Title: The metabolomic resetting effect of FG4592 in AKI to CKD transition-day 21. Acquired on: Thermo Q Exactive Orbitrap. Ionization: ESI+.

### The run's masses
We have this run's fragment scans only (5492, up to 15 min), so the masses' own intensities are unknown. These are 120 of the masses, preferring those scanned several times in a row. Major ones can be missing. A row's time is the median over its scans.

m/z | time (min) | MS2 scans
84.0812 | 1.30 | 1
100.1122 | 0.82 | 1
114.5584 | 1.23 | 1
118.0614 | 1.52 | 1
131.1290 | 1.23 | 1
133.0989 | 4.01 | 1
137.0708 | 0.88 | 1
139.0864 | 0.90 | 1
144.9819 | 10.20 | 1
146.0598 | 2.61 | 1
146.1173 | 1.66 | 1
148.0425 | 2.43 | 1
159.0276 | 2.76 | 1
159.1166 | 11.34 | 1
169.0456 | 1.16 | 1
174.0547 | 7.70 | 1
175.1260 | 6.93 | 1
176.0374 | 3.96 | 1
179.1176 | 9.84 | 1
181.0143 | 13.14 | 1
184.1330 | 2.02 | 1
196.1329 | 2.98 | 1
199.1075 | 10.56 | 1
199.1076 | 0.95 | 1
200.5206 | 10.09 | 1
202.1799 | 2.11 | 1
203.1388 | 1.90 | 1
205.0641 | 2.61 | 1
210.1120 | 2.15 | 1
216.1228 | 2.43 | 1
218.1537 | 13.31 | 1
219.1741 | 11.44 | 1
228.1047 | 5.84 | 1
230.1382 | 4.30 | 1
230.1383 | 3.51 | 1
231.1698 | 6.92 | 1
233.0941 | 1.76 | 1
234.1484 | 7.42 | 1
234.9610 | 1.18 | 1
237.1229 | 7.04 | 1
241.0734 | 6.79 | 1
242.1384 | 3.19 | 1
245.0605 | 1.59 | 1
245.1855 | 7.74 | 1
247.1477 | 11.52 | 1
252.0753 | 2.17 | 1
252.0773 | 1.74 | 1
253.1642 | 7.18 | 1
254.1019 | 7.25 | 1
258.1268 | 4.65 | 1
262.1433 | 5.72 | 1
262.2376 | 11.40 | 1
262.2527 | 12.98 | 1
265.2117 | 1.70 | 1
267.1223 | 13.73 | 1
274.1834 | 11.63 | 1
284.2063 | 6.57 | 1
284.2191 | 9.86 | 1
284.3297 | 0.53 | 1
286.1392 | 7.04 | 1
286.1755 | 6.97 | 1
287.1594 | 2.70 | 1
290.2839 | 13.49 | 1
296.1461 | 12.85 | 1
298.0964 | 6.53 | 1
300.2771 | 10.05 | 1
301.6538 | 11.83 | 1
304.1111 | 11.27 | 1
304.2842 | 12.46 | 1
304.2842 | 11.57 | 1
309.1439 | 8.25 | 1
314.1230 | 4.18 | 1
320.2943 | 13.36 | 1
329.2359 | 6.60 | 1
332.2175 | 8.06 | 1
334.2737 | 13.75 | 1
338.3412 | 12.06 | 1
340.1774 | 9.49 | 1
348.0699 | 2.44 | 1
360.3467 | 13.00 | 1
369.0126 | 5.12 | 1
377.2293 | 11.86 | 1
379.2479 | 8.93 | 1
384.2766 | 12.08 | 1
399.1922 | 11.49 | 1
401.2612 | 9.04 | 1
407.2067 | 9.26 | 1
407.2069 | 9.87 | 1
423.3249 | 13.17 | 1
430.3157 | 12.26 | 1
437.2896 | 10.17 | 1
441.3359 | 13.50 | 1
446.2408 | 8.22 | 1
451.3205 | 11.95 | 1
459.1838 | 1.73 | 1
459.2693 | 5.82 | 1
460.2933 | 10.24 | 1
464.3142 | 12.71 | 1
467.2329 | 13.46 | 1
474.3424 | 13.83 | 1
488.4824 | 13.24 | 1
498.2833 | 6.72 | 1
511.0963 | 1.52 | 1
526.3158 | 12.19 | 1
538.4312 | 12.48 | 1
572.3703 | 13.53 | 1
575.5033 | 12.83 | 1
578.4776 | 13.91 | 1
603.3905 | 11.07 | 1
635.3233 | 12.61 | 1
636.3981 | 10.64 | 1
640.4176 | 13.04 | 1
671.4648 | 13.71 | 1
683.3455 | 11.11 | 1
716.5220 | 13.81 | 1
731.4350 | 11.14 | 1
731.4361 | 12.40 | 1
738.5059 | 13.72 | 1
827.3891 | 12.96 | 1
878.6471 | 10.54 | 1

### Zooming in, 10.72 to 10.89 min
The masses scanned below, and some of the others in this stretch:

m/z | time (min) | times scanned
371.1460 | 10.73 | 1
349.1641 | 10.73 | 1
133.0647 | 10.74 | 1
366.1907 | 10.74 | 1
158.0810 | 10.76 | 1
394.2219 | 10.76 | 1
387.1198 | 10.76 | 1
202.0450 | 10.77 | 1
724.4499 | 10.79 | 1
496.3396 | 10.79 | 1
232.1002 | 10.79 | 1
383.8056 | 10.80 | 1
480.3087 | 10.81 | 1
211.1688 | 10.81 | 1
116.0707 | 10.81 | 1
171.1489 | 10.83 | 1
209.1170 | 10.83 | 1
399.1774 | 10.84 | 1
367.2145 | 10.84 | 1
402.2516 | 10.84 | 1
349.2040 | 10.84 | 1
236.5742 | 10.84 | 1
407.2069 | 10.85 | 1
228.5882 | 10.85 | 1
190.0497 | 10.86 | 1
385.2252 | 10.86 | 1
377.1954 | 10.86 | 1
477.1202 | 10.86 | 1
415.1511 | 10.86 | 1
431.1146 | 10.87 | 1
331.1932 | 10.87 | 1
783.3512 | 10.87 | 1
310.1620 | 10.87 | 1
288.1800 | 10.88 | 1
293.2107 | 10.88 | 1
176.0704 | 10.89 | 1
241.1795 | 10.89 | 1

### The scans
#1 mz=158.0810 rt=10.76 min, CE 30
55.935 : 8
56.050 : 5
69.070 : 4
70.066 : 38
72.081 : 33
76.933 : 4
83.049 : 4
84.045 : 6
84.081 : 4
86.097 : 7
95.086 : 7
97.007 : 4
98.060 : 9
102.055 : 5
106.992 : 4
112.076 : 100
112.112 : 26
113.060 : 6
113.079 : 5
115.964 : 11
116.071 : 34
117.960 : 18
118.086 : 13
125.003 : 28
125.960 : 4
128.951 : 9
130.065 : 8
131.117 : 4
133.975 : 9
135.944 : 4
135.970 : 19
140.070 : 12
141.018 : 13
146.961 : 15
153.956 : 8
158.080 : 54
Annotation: Ion formula C7H12NO3+; adduct and structure open.
Possible structures for C7H11NO3 [M+H]+ (probability): N-acetylproline, CC(=O)N1CCCC1C(=O)O 11% | other 89%
Assigned peaks: 158.080 = C7H12NO3+ precursor | 140.070 = C7H10NO2+ loss of H2O | 116.071 = C5H10NO2+ loss of C2H2O | 113.060 = C6H9O2+ loss of CH3NO | 112.076 = C6H10NO+ loss of CH2O2 | 102.055 = C4H8NO2+ loss of C3H4O | 98.060 = C5H8NO+ loss of C2H4O2 | 86.097 = C5H12N+ loss of C2O3 | 84.045 = C4H6NO+ loss of C3H6O2 | 72.081 = C4H10N+ loss of C3H2O3 | 70.066 = C4H8N+ loss of C3H4O3 | 69.070 = C5H9+ loss of C2H3NO3 | 56.050 = C3H6N+

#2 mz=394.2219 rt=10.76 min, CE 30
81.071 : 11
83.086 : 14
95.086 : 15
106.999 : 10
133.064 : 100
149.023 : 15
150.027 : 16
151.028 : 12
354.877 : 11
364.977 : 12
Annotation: Ion formula probably C21H32NO6+.
Possible structures for C21H28O6 [M+NH4]+ (probability): 6-Epiangustifolin, C=C1C(=O)C23CC1CC(O)C2C1(CCCC2(C)COC(OC)C21)COC3=O 12% | C=C1C(=O)C23CC1CC(O)C2C12COC(OC)C1C(C)(C)CCC2OC3=O 4% | C=C1C(=O)C23CC1CCC2C12C(CCC(C)(C)C1C(O)OC2OC)OC3=O 3% | other 81%
Assigned peaks: 149.023 = C8H5O3+ | 133.064 = C9H9O+ | 95.086 = C7H11+ | 83.086 = C6H11+ | 81.071 = C6H9+

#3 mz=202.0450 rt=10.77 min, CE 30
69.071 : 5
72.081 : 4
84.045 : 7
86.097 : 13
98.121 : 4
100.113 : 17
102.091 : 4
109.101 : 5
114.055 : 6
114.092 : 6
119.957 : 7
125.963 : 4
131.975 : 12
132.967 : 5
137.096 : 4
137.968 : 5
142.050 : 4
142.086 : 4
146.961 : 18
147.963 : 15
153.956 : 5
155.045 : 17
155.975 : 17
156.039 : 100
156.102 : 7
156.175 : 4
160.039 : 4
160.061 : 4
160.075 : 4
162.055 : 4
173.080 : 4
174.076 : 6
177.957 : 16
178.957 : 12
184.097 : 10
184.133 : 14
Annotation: By mass alone: 155.045 C6H7N2O3+. Formula: undetermined. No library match. The spectrum may be mixed.

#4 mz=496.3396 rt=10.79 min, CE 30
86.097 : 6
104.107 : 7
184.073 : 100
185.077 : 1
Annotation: Ion formula C24H51NO7P+; adduct and structure open.
Assigned peaks: 184.073 = C5H15NO4P+ | 104.107 = C5H14NO+ | 86.097 = C5H12N+

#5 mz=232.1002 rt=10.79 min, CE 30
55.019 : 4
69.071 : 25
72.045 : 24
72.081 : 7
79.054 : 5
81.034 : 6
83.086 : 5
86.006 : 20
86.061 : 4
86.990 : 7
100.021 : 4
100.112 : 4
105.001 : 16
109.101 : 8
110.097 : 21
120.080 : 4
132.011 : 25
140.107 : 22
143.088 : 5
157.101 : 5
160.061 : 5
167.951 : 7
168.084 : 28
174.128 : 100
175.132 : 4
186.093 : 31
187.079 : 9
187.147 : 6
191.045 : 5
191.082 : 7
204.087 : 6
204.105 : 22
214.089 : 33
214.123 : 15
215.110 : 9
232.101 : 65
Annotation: Ion formula probably C10H18NO3S+.
Possible structures for C10H17NO3S [M+H]+ (probability): CCCCCC(=O)C1NC(C(=O)O)CS1 (in silico) 15% | other 85%
Assigned peaks: 232.101 = C10H18NO3S+ precursor | 204.105 = C9H18NO2S+ loss of CO | 187.079 = C9H15O2S+ loss of CH3NO | 168.084 = C9H14NS+ loss of CH2O2 + H2O | 140.107 = C8H14NO+ loss of C2H4O2S | 132.011 = C4H6NO2S+ | 120.080 = C8H10N+ | 110.097 = C7H12N+ | 109.101 = C8H13+ | 105.001 = C3H5O2S+ | 100.112 = C6H14N+ | 100.021 = C4H6NS+ | 86.990 = C3H3OS+ | 86.061 = C4H8NO+ | 86.006 = C3H4NS+ | 83.086 = C6H11+ | 81.034 = C5H5O+ | 79.054 = C6H7+ | 72.081 = C4H10N+ | 72.045 = C3H6NO+ | 69.071 = C5H9+ | 55.019 = C3H3O+

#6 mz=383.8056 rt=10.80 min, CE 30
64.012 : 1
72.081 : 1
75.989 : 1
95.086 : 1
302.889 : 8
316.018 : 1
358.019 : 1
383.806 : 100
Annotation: By mass alone: 95.086 C7H11+, 72.081 C4H10N+. Formula: undetermined. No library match.

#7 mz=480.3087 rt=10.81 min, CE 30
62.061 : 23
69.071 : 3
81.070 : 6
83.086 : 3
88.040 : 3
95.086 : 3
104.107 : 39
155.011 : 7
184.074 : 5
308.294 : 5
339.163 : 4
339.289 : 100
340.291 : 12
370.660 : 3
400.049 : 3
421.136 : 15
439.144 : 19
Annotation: Ion formula C23H47NO7P+; adduct and structure open.
Assigned peaks: 339.289 = C21H39O3+ | 184.074 = C5H15NO4P+ | 155.011 = C3H8O5P+ | 104.107 = C5H14NO+ | 81.070 = C6H9+ | 62.061 = C2H8NO+

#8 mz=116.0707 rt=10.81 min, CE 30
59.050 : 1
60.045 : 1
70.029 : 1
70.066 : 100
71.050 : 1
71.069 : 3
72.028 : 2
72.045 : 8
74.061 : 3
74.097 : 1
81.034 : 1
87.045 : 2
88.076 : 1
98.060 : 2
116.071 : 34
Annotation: Ion formula C5H10NO2+; adduct and structure open. Possibly formed in the source.
Assigned peaks: 116.071 = C5H10NO2+ precursor | 72.045 = C3H6NO+ loss of C2H4O | 70.066 = C4H8N+ loss of CH2O2

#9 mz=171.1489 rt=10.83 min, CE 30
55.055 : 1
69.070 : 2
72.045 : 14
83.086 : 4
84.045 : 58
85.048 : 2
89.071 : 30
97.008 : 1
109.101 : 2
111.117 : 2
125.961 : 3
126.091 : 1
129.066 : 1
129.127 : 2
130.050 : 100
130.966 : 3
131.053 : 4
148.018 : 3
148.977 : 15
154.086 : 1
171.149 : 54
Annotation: Ion formula probably C9H19N2O+.

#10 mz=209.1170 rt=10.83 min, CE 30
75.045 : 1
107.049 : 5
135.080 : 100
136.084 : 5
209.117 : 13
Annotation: Ion formula C12H17O3+; adduct and structure open.
Assigned peaks: 209.117 = C12H17O3+ precursor | 135.080 = C9H11O+ loss of C3H6O2 | 107.049 = C7H7O+

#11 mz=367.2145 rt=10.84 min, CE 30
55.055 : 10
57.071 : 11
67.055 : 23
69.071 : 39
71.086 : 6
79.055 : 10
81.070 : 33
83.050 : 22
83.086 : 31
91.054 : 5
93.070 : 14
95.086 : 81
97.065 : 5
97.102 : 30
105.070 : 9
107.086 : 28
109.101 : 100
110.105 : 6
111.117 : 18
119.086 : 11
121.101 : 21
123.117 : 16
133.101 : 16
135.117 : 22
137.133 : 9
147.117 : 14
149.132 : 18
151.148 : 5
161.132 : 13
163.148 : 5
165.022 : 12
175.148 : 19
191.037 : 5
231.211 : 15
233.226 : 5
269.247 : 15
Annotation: Ion C17H35O6S+; neutral C17H34O6S, RDBE 1; structure open.
Assigned peaks: 269.247 = C17H33O2+ loss of H2O4S | 191.037 = C7H11O4S+ | 175.148 = C13H19+ | 165.022 = C5H9O4S+ | 163.148 = C12H19+ | 161.132 = C12H17+ | 151.148 = C11H19+ | 149.132 = C11H17+ | 147.117 = C11H15+ | 137.133 = C10H17+ | 135.117 = C10H15+ | 133.101 = C10H13+ | 123.117 = C9H15+ | 121.101 = C9H13+ | 119.086 = C9H11+ | 111.117 = C8H15+ | 109.101 = C8H13+ | 107.086 = C8H11+ | 105.070 = C8H9+ | 97.102 = C7H13+ | 97.065 = C6H9O+ | 95.086 = C7H11+ | 93.070 = C7H9+ | 91.054 = C7H7+ | 83.086 = C6H11+ | 83.050 = C5H7O+ | 81.070 = C6H9+ | 79.055 = C6H7+ | 71.086 = C5H11+ | 69.071 = C5H9+ | 67.055 = C5H7+ | 57.071 = C4H9+ | 55.055 = C4H7+

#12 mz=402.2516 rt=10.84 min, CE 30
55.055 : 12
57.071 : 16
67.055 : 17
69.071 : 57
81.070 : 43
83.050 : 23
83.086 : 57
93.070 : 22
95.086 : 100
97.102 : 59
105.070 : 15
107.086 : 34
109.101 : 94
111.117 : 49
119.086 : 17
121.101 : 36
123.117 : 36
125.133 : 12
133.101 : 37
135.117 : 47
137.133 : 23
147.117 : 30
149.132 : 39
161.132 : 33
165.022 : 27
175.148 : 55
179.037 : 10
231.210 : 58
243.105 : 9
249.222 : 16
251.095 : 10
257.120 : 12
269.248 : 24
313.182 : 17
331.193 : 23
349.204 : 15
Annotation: By mass alone: 161.132 C12H17+, 149.132 C11H17+, 137.133 C10H17+, 135.117 C10H15+, 133.101 C10H13+, 125.133 C9H17+, 123.117 C9H15+, 121.101 C9H13+, 119.086 C9H11+, 111.117 C8H15+, 109.101 C8H13+, 107.086 C8H11+, 105.070 C8H9+, 97.102 C7H13+, 95.086 C7H11+, 93.070 C7H9+, 83.086 C6H11+, 83.050 C5H7O+, 81.070 C6H9+, 69.071 C5H9+, 67.055 C5H7+, 55.055 C4H7+. Formula: undetermined. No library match.

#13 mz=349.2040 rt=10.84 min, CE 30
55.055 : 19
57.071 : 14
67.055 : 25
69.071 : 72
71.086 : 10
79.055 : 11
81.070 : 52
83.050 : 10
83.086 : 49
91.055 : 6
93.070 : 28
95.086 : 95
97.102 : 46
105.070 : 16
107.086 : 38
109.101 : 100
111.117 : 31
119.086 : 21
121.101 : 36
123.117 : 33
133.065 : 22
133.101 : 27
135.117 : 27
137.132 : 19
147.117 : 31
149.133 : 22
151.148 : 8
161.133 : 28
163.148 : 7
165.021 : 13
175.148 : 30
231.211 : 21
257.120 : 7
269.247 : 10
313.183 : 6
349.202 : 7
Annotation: Losses from the precursor: SO3 to 269.247. Formula candidates: C17H33O5S+, score 0.51. Top candidate: [M+H]+ of C17H32O5S. Under C17H33O5S+: fragment formulas: 313.183 C17H29O3S+, 269.247 C17H33O2+, 175.148 C13H19+, 165.021 C5H9O4S+, 163.148 C12H19+, 161.133 C12H17+, 151.148 C11H19+, 149.133 C11H17+, 147.117 C11H15+, 137.132 C10H17+, 135.117 C10H15+, 133.101 C10H13+, 133.065 C9H9O+, 123.117 C9H15+, 121.101 C9H13+, 119.086 C9H11+, 111.117 C8H15+, 109.101 C8H13+, 107.086 C8H11+, 105.070 C8H9+, 97.102 C7H13+, 95.086 C7H11+, 93.070 C7H9+, 91.055 C7H7+, 83.086 C6H11+, 83.050 C5H7O+, 81.070 C6H9+, 79.055 C6H7+, 71.086 C5H11+, 69.071 C5H9+, 67.055 C5H7+, 57.071 C4H9+, 55.055 C4H7+. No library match.

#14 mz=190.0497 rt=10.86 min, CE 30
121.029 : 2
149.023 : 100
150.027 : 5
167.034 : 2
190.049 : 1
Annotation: Ion formula probably C10H8NO3+.
Assigned peaks: 190.049 = C10H8NO3+ precursor | 149.023 = C8H5O3+ loss of C2H3N

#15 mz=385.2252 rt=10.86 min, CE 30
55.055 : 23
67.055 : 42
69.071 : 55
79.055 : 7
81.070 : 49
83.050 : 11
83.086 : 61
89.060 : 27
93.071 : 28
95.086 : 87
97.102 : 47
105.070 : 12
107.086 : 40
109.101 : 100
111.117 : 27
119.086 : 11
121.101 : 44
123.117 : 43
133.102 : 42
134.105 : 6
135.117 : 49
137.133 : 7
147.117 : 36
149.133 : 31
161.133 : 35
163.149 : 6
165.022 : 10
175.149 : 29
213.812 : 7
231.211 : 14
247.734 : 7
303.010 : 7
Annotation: By mass alone: 163.149 C12H19+, 161.133 C12H17+, 149.133 C11H17+, 147.117 C11H15+, 137.133 C10H17+, 133.102 C10H13+, 123.117 C9H15+, 121.101 C9H13+, 119.086 C9H11+, 111.117 C8H15+, 109.101 C8H13+, 107.086 C8H11+, 105.070 C8H9+, 97.102 C7H13+, 95.086 C7H11+, 93.071 C7H9+, 89.060 C4H9O2+, 83.086 C6H11+, 83.050 C5H7O+, 81.070 C6H9+, 79.055 C6H7+, 69.071 C5H9+. Formula candidates: C17H37O7S+, score 0.09. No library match.

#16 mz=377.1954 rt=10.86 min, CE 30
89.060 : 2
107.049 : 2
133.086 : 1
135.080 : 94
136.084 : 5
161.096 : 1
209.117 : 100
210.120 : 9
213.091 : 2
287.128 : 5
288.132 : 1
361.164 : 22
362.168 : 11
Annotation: [M+H]+ of C21H28O6, probably Bisphenol A bis(2,3-dihydroxypropyl) ether, CC(C)(c1ccc(OCC(O)CO)cc1)c1ccc(OCC(O)CO)cc1.
Possible structures for C21H28O6 [M+H]+ (probability): Bisphenol A bis(2,3-dihydroxypropyl) ether, CC(C)(c1ccc(OCC(O)CO)cc1)c1ccc(OCC(O)CO)cc1 83% | other 17%
Assigned peaks: 361.164 = C20H25O6+ loss of CH4 | 287.128 = C17H19O4+ loss of C4H10O2 | 209.117 = C12H17O3+ | 135.080 = C9H11O+

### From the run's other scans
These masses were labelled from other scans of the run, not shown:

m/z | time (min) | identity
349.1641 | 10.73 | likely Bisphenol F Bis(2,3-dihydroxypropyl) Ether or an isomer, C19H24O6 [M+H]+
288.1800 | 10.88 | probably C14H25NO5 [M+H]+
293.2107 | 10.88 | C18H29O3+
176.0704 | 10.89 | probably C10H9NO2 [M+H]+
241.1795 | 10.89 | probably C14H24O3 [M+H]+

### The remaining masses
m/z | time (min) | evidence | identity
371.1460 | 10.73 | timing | probably [M+Na]+ of the molecule that gives 349.1641 (likely Bisphenol F Bis(2,3-dihydroxypropyl) Ether or an isomer)
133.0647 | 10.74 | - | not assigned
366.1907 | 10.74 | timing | probably [M+NH4]+ of the molecule that gives 349.1641 (likely Bisphenol F Bis(2,3-dihydroxypropyl) Ether or an isomer)
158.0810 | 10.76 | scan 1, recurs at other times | C7H12NO3+ (perhaps background, or a peak's tail)
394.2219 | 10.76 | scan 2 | tentatively C21H32NO6+
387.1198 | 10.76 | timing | probably [M+K]+ of the molecule that gives 349.1641 (likely Bisphenol F Bis(2,3-dihydroxypropyl) Ether or an isomer)
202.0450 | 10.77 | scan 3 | not assigned
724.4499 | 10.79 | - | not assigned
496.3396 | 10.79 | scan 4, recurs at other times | C24H51NO7P+ (perhaps background, or a peak's tail)
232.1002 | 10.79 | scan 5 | tentatively C10H18NO3S+
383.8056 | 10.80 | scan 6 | not assigned
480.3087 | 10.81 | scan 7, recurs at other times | C23H47NO7P+ (perhaps background, or a peak's tail)
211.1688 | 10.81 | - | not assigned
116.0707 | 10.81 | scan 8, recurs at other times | C5H10NO2+ (perhaps background, or a peak's tail)
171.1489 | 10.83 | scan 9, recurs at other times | tentatively C9H19N2O+ (perhaps background, or a peak's tail)
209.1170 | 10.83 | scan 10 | C12H17O3+
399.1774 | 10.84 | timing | probably [M+Na]+ of the molecule that gives 377.1954 (likely Bisphenol A bis(2,3-dihydroxypropyl) ether), usually a lab contaminant
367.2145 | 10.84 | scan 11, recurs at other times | C17H35O6S+ (perhaps background, or a peak's tail)
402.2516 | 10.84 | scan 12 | not assigned
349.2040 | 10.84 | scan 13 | not assigned
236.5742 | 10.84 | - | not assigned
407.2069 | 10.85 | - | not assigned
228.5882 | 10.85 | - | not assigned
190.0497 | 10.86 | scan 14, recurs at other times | tentatively C10H8NO3+ (perhaps background, or a peak's tail)
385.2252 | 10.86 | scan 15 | not assigned
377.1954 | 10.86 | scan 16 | likely Bisphenol A bis(2,3-dihydroxypropyl) ether, C21H28O6 [M+H]+, usually a lab contaminant
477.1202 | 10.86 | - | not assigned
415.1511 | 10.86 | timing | probably [M+K]+ of the molecule that gives 377.1954 (likely Bisphenol A bis(2,3-dihydroxypropyl) ether), usually a lab contaminant
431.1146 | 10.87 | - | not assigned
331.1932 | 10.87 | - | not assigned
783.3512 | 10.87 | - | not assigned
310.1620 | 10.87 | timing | probably [M+Na]+ of the molecule that gives 288.1800 (C14H25NO5)

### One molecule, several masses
- At 10.73 min, 4 masses probably come from one molecule, likely Bisphenol F Bis(2,3-dihydroxypropyl) Ether or an isomer (C19H24O6): 349.1641 [M+H]+, 371.1460 [M+Na]+, 366.1907 [M+NH4]+ and 387.1198 [M+K]+.
- At 10.86 min, 3 masses probably come from one molecule, likely Bisphenol A bis(2,3-dihydroxypropyl) ether (C21H28O6), usually a lab contaminant: 377.1954 [M+H]+, 399.1774 [M+Na]+ and 415.1511 [M+K]+.
- At 10.88 min, 2 masses probably come from one molecule, C14H25NO5: 288.1800 [M+H]+ and 310.1620 [M+Na]+.